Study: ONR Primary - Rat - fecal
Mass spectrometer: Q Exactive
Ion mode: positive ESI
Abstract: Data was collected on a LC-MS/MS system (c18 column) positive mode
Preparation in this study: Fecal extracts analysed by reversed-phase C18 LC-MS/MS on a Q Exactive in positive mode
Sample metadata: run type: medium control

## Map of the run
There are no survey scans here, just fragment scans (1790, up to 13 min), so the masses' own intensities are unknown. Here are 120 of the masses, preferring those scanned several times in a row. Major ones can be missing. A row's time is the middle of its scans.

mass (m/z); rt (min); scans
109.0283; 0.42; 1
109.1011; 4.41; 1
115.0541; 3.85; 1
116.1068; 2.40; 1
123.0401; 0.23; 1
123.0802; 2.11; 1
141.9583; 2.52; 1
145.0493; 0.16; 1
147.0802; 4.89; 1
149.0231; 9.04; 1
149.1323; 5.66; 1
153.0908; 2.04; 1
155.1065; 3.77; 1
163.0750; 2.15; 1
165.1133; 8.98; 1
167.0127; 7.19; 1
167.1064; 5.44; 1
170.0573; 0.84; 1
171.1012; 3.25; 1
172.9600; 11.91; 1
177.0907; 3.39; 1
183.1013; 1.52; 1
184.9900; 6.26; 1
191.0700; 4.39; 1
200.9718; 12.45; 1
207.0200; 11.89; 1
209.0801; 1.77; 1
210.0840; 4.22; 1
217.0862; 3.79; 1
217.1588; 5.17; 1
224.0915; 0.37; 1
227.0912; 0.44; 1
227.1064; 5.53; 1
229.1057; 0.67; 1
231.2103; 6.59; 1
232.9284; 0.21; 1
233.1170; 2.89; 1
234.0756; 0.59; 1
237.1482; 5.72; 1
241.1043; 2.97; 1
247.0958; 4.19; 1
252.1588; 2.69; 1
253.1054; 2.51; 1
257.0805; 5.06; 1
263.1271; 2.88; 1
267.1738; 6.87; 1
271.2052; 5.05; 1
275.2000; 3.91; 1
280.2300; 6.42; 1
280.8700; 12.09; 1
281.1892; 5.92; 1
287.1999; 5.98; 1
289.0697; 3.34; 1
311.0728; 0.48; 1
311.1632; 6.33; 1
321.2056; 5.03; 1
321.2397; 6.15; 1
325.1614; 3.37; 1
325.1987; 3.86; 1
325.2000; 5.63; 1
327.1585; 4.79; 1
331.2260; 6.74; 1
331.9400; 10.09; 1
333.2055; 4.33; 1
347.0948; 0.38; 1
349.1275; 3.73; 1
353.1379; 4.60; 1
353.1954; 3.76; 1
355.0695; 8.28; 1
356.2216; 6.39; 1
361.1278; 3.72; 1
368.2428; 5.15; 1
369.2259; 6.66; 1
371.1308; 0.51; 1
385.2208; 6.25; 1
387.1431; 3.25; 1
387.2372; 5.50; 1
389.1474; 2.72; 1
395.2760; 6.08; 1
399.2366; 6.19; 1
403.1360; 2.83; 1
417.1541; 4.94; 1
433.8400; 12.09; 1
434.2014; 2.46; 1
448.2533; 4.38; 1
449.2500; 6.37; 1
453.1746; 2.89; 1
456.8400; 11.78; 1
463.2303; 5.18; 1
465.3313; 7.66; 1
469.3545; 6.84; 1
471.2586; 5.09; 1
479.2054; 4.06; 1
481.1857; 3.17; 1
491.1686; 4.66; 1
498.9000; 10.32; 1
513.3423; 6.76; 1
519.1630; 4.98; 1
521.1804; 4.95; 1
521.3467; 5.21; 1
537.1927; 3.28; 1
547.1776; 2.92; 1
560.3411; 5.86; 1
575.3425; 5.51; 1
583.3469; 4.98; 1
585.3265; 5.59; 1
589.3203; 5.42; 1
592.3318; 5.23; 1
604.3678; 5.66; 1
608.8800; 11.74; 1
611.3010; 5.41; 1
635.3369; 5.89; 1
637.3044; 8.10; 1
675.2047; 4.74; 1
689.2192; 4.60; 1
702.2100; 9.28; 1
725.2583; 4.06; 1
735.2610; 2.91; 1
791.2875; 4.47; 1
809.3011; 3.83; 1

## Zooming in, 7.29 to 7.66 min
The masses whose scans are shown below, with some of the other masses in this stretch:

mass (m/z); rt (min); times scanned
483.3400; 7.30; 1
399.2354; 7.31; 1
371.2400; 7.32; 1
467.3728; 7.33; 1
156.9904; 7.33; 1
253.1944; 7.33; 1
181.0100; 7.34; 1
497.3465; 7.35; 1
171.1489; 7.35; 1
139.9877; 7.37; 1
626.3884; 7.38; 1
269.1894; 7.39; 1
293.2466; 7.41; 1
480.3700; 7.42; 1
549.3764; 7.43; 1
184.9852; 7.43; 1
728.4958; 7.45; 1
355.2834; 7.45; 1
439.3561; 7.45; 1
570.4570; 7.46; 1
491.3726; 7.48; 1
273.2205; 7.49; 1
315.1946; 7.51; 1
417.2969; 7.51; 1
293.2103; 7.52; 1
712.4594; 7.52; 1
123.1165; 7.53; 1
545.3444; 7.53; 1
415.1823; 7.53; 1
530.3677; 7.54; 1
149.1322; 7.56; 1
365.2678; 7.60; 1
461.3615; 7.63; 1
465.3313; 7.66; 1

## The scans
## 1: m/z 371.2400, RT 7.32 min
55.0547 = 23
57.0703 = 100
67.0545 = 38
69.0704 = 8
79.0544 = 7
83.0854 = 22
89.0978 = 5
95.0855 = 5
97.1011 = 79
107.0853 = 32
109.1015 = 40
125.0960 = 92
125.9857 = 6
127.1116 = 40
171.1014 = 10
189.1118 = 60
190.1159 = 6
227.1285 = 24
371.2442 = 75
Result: Best ion formula, uncertain: C20H35O6+.
Peaks:
  371.2442 C20H35O6+ (precursor)
  227.1285 C12H19O4+
  189.1118 C9H17O4+
  171.1014 C9H15O3+
  127.1116 C8H15O+
  125.0960 C8H13O+
  109.1015 C8H13+
  107.0853 C8H11+
  97.1011 C7H13+
  95.0855 C7H11+
  83.0854 C6H11+
  79.0544 C6H7+
  69.0704 C5H9+
  67.0545 C5H7+
  57.0703 C4H9+
  55.0547 C4H7+

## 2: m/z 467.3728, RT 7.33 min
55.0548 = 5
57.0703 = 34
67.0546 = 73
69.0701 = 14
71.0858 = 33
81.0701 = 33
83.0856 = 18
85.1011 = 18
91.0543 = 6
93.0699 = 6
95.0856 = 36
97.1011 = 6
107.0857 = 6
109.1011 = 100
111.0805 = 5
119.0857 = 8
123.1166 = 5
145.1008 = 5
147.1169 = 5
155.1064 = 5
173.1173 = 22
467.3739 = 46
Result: Best ion formula, uncertain: C28H51O5+.
Peaks:
  467.3739 C28H51O5+ (precursor)
  173.1173 C9H17O3+
  155.1064 C9H15O2+
  147.1169 C11H15+
  145.1008 C11H13+
  123.1166 C9H15+
  119.0857 C9H11+
  111.0805 C7H11O+
  109.1011 C8H13+
  107.0857 C8H11+
  97.1011 C7H13+
  95.0856 C7H11+
  93.0699 C7H9+
  91.0543 C7H7+
  85.1011 C6H13+
  83.0856 C6H11+
  81.0701 C6H9+
  71.0858 C5H11+
  69.0701 C5H9+
  67.0546 C5H7+
  57.0703 C4H9+
  55.0548 C4H7+

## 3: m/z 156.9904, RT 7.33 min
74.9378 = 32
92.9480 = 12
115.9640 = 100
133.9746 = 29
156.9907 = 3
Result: Reads as inorganic or metal-containing ion.

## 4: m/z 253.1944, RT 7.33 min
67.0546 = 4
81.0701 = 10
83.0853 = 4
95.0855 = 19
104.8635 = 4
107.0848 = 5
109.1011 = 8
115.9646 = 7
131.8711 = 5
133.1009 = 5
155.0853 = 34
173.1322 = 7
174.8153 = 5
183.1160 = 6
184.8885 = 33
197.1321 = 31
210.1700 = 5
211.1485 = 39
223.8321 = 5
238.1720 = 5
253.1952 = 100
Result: Composition C19H25+; not identified further.
Peaks:
  253.1952 C19H25+ (precursor)
  238.1720 C18H22+•
  211.1485 C16H19+ loss of C3H6
  197.1321 C15H17+ loss of C4H8
  183.1160 C14H15+ loss of C5H10
  173.1322 C13H17+ loss of C6H8
  155.0853 C12H11+ loss of C7H14
  133.1009 C10H13+
  109.1011 C8H13+
  107.0848 C8H11+
  95.0855 C7H11+
  83.0853 C6H11+
  81.0701 C6H9+
  67.0546 C5H7+

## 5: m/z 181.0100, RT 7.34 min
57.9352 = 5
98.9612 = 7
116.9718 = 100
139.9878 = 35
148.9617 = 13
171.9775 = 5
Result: Reads as inorganic or metal-containing ion.

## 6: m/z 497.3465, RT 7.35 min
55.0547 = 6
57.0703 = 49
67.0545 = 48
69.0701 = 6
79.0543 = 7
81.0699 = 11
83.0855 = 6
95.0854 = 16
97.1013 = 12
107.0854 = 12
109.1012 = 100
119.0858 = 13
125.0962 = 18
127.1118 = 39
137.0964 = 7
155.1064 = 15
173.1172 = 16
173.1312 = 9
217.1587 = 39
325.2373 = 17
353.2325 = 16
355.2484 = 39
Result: Best ion formula, uncertain: C28H49O7+.
Peaks:
  355.2484 C20H35O5+
  353.2325 C20H33O5+
  325.2373 C19H33O4+
  217.1587 C15H21O+
  173.1172 C9H17O3+
  155.1064 C9H15O2+
  137.0964 C9H13O+
  127.1118 C8H15O+
  125.0962 C8H13O+
  119.0858 C9H11+
  109.1012 C8H13+
  107.0854 C8H11+
  97.1013 C7H13+
  95.0854 C7H11+
  83.0855 C6H11+
  81.0699 C6H9+
  79.0543 C6H7+
  69.0701 C5H9+
  67.0545 C5H7+
  57.0703 C4H9+
  55.0547 C4H7+

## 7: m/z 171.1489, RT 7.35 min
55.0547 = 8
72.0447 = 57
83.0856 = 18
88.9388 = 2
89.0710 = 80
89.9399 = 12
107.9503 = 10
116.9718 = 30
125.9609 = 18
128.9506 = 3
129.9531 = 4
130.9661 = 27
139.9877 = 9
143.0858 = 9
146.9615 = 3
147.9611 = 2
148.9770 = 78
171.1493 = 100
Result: [M+H]+ of C9H18N2O; a weak lead is 3-Cyclohexyl-1,1-dimethylurea, CN(C)C(=O)NC1CCCCC1 or something close to it.

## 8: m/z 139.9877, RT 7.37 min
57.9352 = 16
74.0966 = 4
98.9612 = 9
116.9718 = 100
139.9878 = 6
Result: Reads as inorganic or metal-containing ion.

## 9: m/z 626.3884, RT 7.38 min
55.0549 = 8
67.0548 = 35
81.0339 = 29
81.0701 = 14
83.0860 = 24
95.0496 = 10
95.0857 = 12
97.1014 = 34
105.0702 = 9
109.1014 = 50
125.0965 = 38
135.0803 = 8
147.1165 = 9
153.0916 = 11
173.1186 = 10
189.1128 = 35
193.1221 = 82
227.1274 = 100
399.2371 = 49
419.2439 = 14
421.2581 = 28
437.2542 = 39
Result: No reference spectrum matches. Ranked ion formulas (unconfirmed): C33H56NO10+ 0.80. If right, neutral C33H52O10, [M+NH4]+. Under C33H56NO10+: assigned ions: 437.2542 C24H37O7+, 421.2581 C24H37O6+, 419.2439 C24H35O6+, 399.2371 C21H35O7+, 227.1274 C12H19O4+, 193.1221 C12H17O2+, 189.1128 C9H17O4+, 153.0916 C9H13O2+, 147.1165 C11H15+, 135.0803 C9H11O+, 125.0965 C8H13O+, 109.1014 C8H13+, 105.0702 C8H9+, 97.1014 C7H13+, 95.0857 C7H11+, 95.0496 C6H7O+, 83.0860 C6H11+, 81.0701 C6H9+, 81.0339 C5H5O+, 67.0548 C5H7+, 55.0549 C4H7+.

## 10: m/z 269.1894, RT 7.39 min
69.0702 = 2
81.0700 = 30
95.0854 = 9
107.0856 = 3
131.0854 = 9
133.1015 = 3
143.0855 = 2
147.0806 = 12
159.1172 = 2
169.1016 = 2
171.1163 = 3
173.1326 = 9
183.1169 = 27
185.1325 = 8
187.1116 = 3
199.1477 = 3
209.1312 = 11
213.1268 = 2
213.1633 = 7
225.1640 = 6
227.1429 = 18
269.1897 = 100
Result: Composition C19H25O+; not identified further.
Peaks:
  269.1897 C19H25O+ (precursor)
  227.1429 C16H19O+ loss of C3H6
  225.1640 C17H21+ loss of C2H4O
  213.1633 C16H21+ loss of C3H4O
  213.1268 C15H17O+ loss of C4H8
  199.1477 C15H19+ loss of C4H6O
  187.1116 C13H15O+ loss of C6H10
  185.1325 C14H17+ loss of C5H8O
  183.1169 C14H15+ loss of C5H10O
  173.1326 C13H17+ loss of C6H8O
  171.1163 C13H15+ loss of C6H10O
  169.1016 C13H13+
  159.1172 C12H15+
  147.0806 C10H11O+
  143.0855 C11H11+
  133.1015 C10H13+
  131.0854 C10H11+
  107.0856 C8H11+
  95.0854 C7H11+
  81.0700 C6H9+
  69.0702 C5H9+

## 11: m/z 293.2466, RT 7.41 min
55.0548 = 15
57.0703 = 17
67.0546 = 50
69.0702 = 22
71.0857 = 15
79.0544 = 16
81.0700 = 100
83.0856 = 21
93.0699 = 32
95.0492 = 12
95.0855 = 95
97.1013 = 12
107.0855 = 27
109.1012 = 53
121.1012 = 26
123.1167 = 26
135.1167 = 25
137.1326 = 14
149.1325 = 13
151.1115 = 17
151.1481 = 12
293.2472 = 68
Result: Tentatively the lipid FA 18:3 methyl ester (C19H32O2, [M+H]+).
Peaks:
  293.2472 C19H33O2+ (precursor)
  151.1481 C11H19+
  151.1115 C10H15O+
  149.1325 C11H17+
  137.1326 C10H17+
  135.1167 C10H15+
  123.1167 C9H15+
  121.1012 C9H13+
  109.1012 C8H13+
  107.0855 C8H11+
  97.1013 C7H13+
  95.0855 C7H11+
  95.0492 C6H7O+
  93.0699 C7H9+
  83.0856 C6H11+
  81.0700 C6H9+
  79.0544 C6H7+
  71.0857 C5H11+
  69.0702 C5H9+
  67.0546 C5H7+
  57.0703 C4H9+
  55.0548 C4H7+

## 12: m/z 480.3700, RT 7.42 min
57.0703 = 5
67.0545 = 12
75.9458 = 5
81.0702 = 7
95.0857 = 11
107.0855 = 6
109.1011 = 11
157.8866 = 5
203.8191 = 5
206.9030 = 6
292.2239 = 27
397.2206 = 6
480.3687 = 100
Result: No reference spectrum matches. Ranked ion formulas (unconfirmed): C25H54NO5S+ 0.13. By mass alone: 109.1011 C8H13+, 107.0855 C8H11+, 95.0857 C7H11+, 81.0702 C6H9+, 67.0545 C5H7+, 57.0703 C4H9+.

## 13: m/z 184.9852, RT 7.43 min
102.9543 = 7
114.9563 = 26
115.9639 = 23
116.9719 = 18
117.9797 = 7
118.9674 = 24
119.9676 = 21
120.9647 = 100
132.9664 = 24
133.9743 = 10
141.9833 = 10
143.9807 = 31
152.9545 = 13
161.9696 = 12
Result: Reads as inorganic or metal-containing ion.

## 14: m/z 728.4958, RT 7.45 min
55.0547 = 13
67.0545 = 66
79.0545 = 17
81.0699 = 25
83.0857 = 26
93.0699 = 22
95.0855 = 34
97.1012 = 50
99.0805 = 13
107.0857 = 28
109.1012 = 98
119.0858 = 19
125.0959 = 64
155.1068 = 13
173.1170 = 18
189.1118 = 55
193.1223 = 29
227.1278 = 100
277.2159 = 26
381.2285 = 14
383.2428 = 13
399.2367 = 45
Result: C39H70NO11+; most likely C39H66O11 as [M+NH4]+. No structure assigned.
Peaks:
  399.2367 C21H35O7+
  383.2428 C21H35O6+
  381.2285 C24H31NO3+•
  277.2159 C18H29O2+
  227.1278 C12H19O4+
  193.1223 C12H17O2+
  189.1118 C9H17O4+
  173.1170 C9H17O3+
  155.1068 C9H15O2+
  125.0959 C8H13O+
  119.0858 C9H11+
  109.1012 C8H13+
  107.0857 C8H11+
  99.0805 C6H11O+
  97.1012 C7H13+
  95.0855 C7H11+
  93.0699 C7H9+
  83.0857 C6H11+
  81.0699 C6H9+
  79.0545 C6H7+
  67.0545 C5H7+
  55.0547 C4H7+

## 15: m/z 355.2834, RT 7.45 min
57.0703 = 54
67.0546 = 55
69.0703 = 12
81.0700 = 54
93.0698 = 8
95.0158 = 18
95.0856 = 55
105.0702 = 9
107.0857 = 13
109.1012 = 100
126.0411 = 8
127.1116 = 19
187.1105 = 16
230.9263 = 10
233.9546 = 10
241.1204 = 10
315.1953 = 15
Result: Composition C21H39O4+; not identified further.
Peaks:
  127.1116 C8H15O+
  109.1012 C8H13+
  107.0857 C8H11+
  105.0702 C8H9+
  95.0856 C7H11+
  93.0698 C7H9+
  81.0700 C6H9+
  69.0703 C5H9+
  67.0546 C5H7+
  57.0703 C4H9+

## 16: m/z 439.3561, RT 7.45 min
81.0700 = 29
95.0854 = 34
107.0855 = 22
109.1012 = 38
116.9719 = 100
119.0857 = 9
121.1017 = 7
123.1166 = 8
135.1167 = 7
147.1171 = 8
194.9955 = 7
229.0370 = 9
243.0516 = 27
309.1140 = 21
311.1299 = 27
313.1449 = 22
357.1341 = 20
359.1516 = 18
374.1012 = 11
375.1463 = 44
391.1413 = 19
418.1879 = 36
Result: Best ion formula, uncertain: C30H47O2+. Some main peaks are unassigned, so the spectrum may be mixed.

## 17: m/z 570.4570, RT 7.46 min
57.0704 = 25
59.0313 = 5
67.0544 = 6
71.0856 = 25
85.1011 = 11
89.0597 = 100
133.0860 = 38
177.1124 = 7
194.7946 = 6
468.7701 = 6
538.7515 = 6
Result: [M+NH4]+ of C29H60O9; a weak lead is CCCCCCCCCCCCCOCCOCCOCCOCCOCCOCCOCCOCCO or something close to it. Likely class: Organooxygen compounds.
Peaks:
  177.1124 C8H17O4+
  133.0860 C6H13O3+
  89.0597 C4H9O2+
  85.1011 C6H13+
  71.0856 C5H11+
  67.0544 C5H7+
  57.0704 C4H9+

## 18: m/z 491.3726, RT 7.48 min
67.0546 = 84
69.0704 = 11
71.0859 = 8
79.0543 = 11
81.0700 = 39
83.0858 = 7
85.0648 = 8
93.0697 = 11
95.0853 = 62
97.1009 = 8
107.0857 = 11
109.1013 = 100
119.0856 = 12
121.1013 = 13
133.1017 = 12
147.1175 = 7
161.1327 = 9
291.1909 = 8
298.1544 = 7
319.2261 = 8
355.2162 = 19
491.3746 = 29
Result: Composition C30H51O5+; not identified further.
Peaks:
  491.3746 C30H51O5+ (precursor)
  319.2261 C20H31O3+
  161.1327 C12H17+
  147.1175 C11H15+
  133.1017 C10H13+
  121.1013 C9H13+
  119.0856 C9H11+
  109.1013 C8H13+
  107.0857 C8H11+
  97.1009 C7H13+
  95.0853 C7H11+
  93.0697 C7H9+
  85.0648 C5H9O+
  83.0858 C6H11+
  81.0700 C6H9+
  79.0543 C6H7+
  71.0859 C5H11+
  69.0704 C5H9+
  67.0546 C5H7+

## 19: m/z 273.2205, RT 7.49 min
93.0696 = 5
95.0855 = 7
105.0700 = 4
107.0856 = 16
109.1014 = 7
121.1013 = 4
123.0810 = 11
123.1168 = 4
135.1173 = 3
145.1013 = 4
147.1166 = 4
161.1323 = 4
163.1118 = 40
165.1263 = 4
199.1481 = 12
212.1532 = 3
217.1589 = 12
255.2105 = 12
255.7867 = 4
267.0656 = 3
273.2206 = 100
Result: Composition C19H29O+; not identified further.
Peaks:
  273.2206 C19H29O+ (precursor)
  255.2105 C19H27+ loss of H2O
  217.1589 C15H21O+ loss of C4H8
  199.1481 C15H19+ loss of C4H10O
  163.1118 C11H15O+
  161.1323 C12H17+
  147.1166 C11H15+
  145.1013 C11H13+
  135.1173 C10H15+
  123.1168 C9H15+
  123.0810 C8H11O+
  121.1013 C9H13+
  109.1014 C8H13+
  107.0856 C8H11+
  105.0700 C8H9+
  95.0855 C7H11+
  93.0696 C7H9+

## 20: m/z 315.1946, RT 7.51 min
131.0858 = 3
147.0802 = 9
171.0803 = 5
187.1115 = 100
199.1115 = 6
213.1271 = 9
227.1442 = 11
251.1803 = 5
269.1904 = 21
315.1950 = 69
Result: [M+H]+ of 1,4a-dimethyl-9-oxo-7-propan-2-yl-3,4,10,10a-tetrahydro-2H-phenanthrene-1-carboxylic acid (C20H26O3); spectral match. CC(C)c1ccc2c(c1)C(=O)CC1C(C)(C(=O)O)CCCC21C. Belongs to Lipids and lipid-like molecules / Prenol lipids.
Peaks:
  315.1950 C20H27O3+ (precursor)
  269.1904 C19H25O+ loss of CH2O2
  251.1803 C19H23+ loss of CH2O2 + H2O
  213.1271 C15H17O+
  199.1115 C14H15O+
  187.1115 C13H15O+
  171.0803 C12H11O+
  147.0802 C10H11O+
  131.0858 C10H11+

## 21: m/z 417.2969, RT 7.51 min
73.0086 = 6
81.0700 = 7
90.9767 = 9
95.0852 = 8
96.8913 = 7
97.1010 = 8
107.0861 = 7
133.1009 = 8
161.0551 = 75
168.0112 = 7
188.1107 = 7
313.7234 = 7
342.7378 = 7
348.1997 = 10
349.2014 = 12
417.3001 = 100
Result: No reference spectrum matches. Formula: undetermined. By mass alone: 133.1009 C10H13+, 97.1010 C7H13+, 95.0852 C7H11+, 81.0700 C6H9+.

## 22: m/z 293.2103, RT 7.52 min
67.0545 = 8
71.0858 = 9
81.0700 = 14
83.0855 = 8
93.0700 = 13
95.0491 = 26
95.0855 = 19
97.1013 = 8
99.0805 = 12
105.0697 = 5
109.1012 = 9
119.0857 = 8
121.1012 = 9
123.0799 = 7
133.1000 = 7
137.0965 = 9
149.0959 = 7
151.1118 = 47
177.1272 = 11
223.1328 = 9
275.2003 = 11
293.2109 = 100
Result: Composition C18H29O3+; not identified further.
Peaks:
  293.2109 C18H29O3+ (precursor)
  275.2003 C18H27O2+ loss of H2O
  223.1328 C13H19O3+ loss of C5H10
  177.1272 C12H17O+
  151.1118 C10H15O+
  149.0959 C10H13O+
  137.0965 C9H13O+
  123.0799 C8H11O+
  121.1012 C9H13+
  119.0857 C9H11+
  109.1012 C8H13+
  105.0697 C8H9+
  99.0805 C6H11O+
  97.1013 C7H13+
  95.0855 C7H11+
  95.0491 C6H7O+
  93.0700 C7H9+
  83.0855 C6H11+
  81.0700 C6H9+
  71.0858 C5H11+
  67.0545 C5H7+

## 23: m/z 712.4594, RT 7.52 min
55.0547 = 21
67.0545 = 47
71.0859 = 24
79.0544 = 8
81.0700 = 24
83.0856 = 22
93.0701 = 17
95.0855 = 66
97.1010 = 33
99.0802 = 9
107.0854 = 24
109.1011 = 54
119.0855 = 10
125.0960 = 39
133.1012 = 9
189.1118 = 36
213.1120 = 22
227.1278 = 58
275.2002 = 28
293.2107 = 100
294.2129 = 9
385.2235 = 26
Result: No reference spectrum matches. Ranked ion formulas (unconfirmed): C38H66NO11+ 0.20. By mass alone: 133.1012 C10H13+, 125.0960 C8H13O+, 119.0855 C9H11+, 109.1011 C8H13+, 107.0854 C8H11+, 99.0802 C6H11O+, 97.1010 C7H13+, 95.0855 C7H11+, 93.0701 C7H9+, 83.0856 C6H11+, 81.0700 C6H9+, 79.0544 C6H7+, 71.0859 C5H11+, 67.0545 C5H7+, 55.0547 C4H7+.

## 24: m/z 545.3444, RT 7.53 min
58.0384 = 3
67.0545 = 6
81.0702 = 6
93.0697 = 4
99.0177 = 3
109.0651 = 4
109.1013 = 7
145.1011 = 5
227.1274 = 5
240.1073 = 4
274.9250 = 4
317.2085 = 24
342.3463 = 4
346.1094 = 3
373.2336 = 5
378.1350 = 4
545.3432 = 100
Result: Best ion formula, uncertain: C30H50NaO7+.
Peaks:
  545.3432 C30H50NaO7+ (precursor)
  373.2336 C21H34NaO4+
  317.2085 C18H30NaO3+
  227.1274 C12H19O4+
  145.1011 C11H13+
  109.1013 C8H13+
  109.0651 C7H9O+
  93.0697 C7H9+
  81.0702 C6H9+
  67.0545 C5H7+

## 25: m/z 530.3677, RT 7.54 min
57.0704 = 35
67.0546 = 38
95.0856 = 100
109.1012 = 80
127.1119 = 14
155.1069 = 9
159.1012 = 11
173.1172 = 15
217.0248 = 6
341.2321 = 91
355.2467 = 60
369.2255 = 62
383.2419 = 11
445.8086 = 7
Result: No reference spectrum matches. Ranked ion formulas (unconfirmed): C28H52NO8+ 0.85. Under C28H52NO8+: assigned product ions: 383.2419 C21H35O6+, 355.2467 C20H35O5+, 341.2321 C19H33O5+, 173.1172 C9H17O3+, 159.1012 C8H15O3+, 155.1069 C9H15O2+, 127.1119 C8H15O+, 109.1012 C8H13+, 95.0856 C7H11+, 67.0546 C5H7+, 57.0704 C4H9+.

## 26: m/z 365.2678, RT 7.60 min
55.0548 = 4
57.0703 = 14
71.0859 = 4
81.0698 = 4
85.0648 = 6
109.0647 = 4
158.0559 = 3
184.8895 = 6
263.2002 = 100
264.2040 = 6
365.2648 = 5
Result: Composition C22H37O4+; not identified further.
Peaks:
  365.2648 C22H37O4+ (precursor)
  263.2002 C17H27O2+
  85.0648 C5H9O+
  81.0698 C6H9+
  57.0703 C4H9+

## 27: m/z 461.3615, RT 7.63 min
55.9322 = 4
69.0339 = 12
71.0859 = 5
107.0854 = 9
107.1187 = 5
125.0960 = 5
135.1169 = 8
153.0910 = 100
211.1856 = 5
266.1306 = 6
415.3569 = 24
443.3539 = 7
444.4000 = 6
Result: Composition C29H49O4+; not identified further.
Peaks:
  415.3569 C28H47O2+ loss of CH2O2
  153.0910 C9H13O2+
  135.1169 C10H15+
  125.0960 C8H13O+
  107.0854 C8H11+
  71.0859 C5H11+
  69.0339 C4H5O+

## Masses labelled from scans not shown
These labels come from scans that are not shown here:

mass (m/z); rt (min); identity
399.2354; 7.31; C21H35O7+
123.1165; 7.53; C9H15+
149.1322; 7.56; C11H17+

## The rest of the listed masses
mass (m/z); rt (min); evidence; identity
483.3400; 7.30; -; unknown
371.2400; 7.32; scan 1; tentatively C20H35O6+
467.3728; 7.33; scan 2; tentatively C28H51O5+
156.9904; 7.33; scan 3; probably an inorganic or metal-containing ion
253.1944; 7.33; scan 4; C19H25+
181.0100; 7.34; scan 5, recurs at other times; probably an inorganic or metal-containing ion (perhaps background, or a peak's tail)
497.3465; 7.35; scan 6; tentatively C28H49O7+
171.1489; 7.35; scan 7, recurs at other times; tentatively 3-Cyclohexyl-1,1-dimethylurea or an isomer, C9H18N2O [M+H]+ (perhaps background, or a peak's tail)
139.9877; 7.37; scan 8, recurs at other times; probably an inorganic or metal-containing ion (perhaps background, or a peak's tail)
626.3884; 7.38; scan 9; unknown
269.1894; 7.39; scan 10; C19H25O+
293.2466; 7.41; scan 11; tentatively FA 18:3 methyl ester, C19H32O2 [M+H]+
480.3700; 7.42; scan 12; unknown
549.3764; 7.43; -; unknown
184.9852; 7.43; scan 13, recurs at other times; probably an inorganic or metal-containing ion (perhaps background, or a peak's tail)
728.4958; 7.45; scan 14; probably C39H66O11 [M+NH4]+
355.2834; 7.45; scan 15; C21H39O4+
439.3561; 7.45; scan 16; tentatively C30H47O2+ (the spectrum may be mixed)
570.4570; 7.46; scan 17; tentatively CCCCCCCCCCCCCOCCOCCOCCOCCOCCOCCOCCOCCO or an isomer, C29H60O9 [M+NH4]+, usually a lab contaminant
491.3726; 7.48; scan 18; C30H51O5+
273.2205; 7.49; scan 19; C19H29O+
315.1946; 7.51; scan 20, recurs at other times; putatively 1,4a-dimethyl-9-oxo-7-propan-2-yl-3,4,10,10a-tetrahydro-2H-phenanthrene-1-carboxylic acid, C20H26O3 [M+H]+ (perhaps background, or a peak's tail)
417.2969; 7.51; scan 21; unknown
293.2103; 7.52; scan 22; C18H29O3+
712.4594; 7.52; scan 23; unknown
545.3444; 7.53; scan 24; tentatively C30H50NaO7+
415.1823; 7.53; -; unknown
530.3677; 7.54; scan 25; unknown
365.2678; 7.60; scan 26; C22H37O4+
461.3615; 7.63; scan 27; C29H49O4+
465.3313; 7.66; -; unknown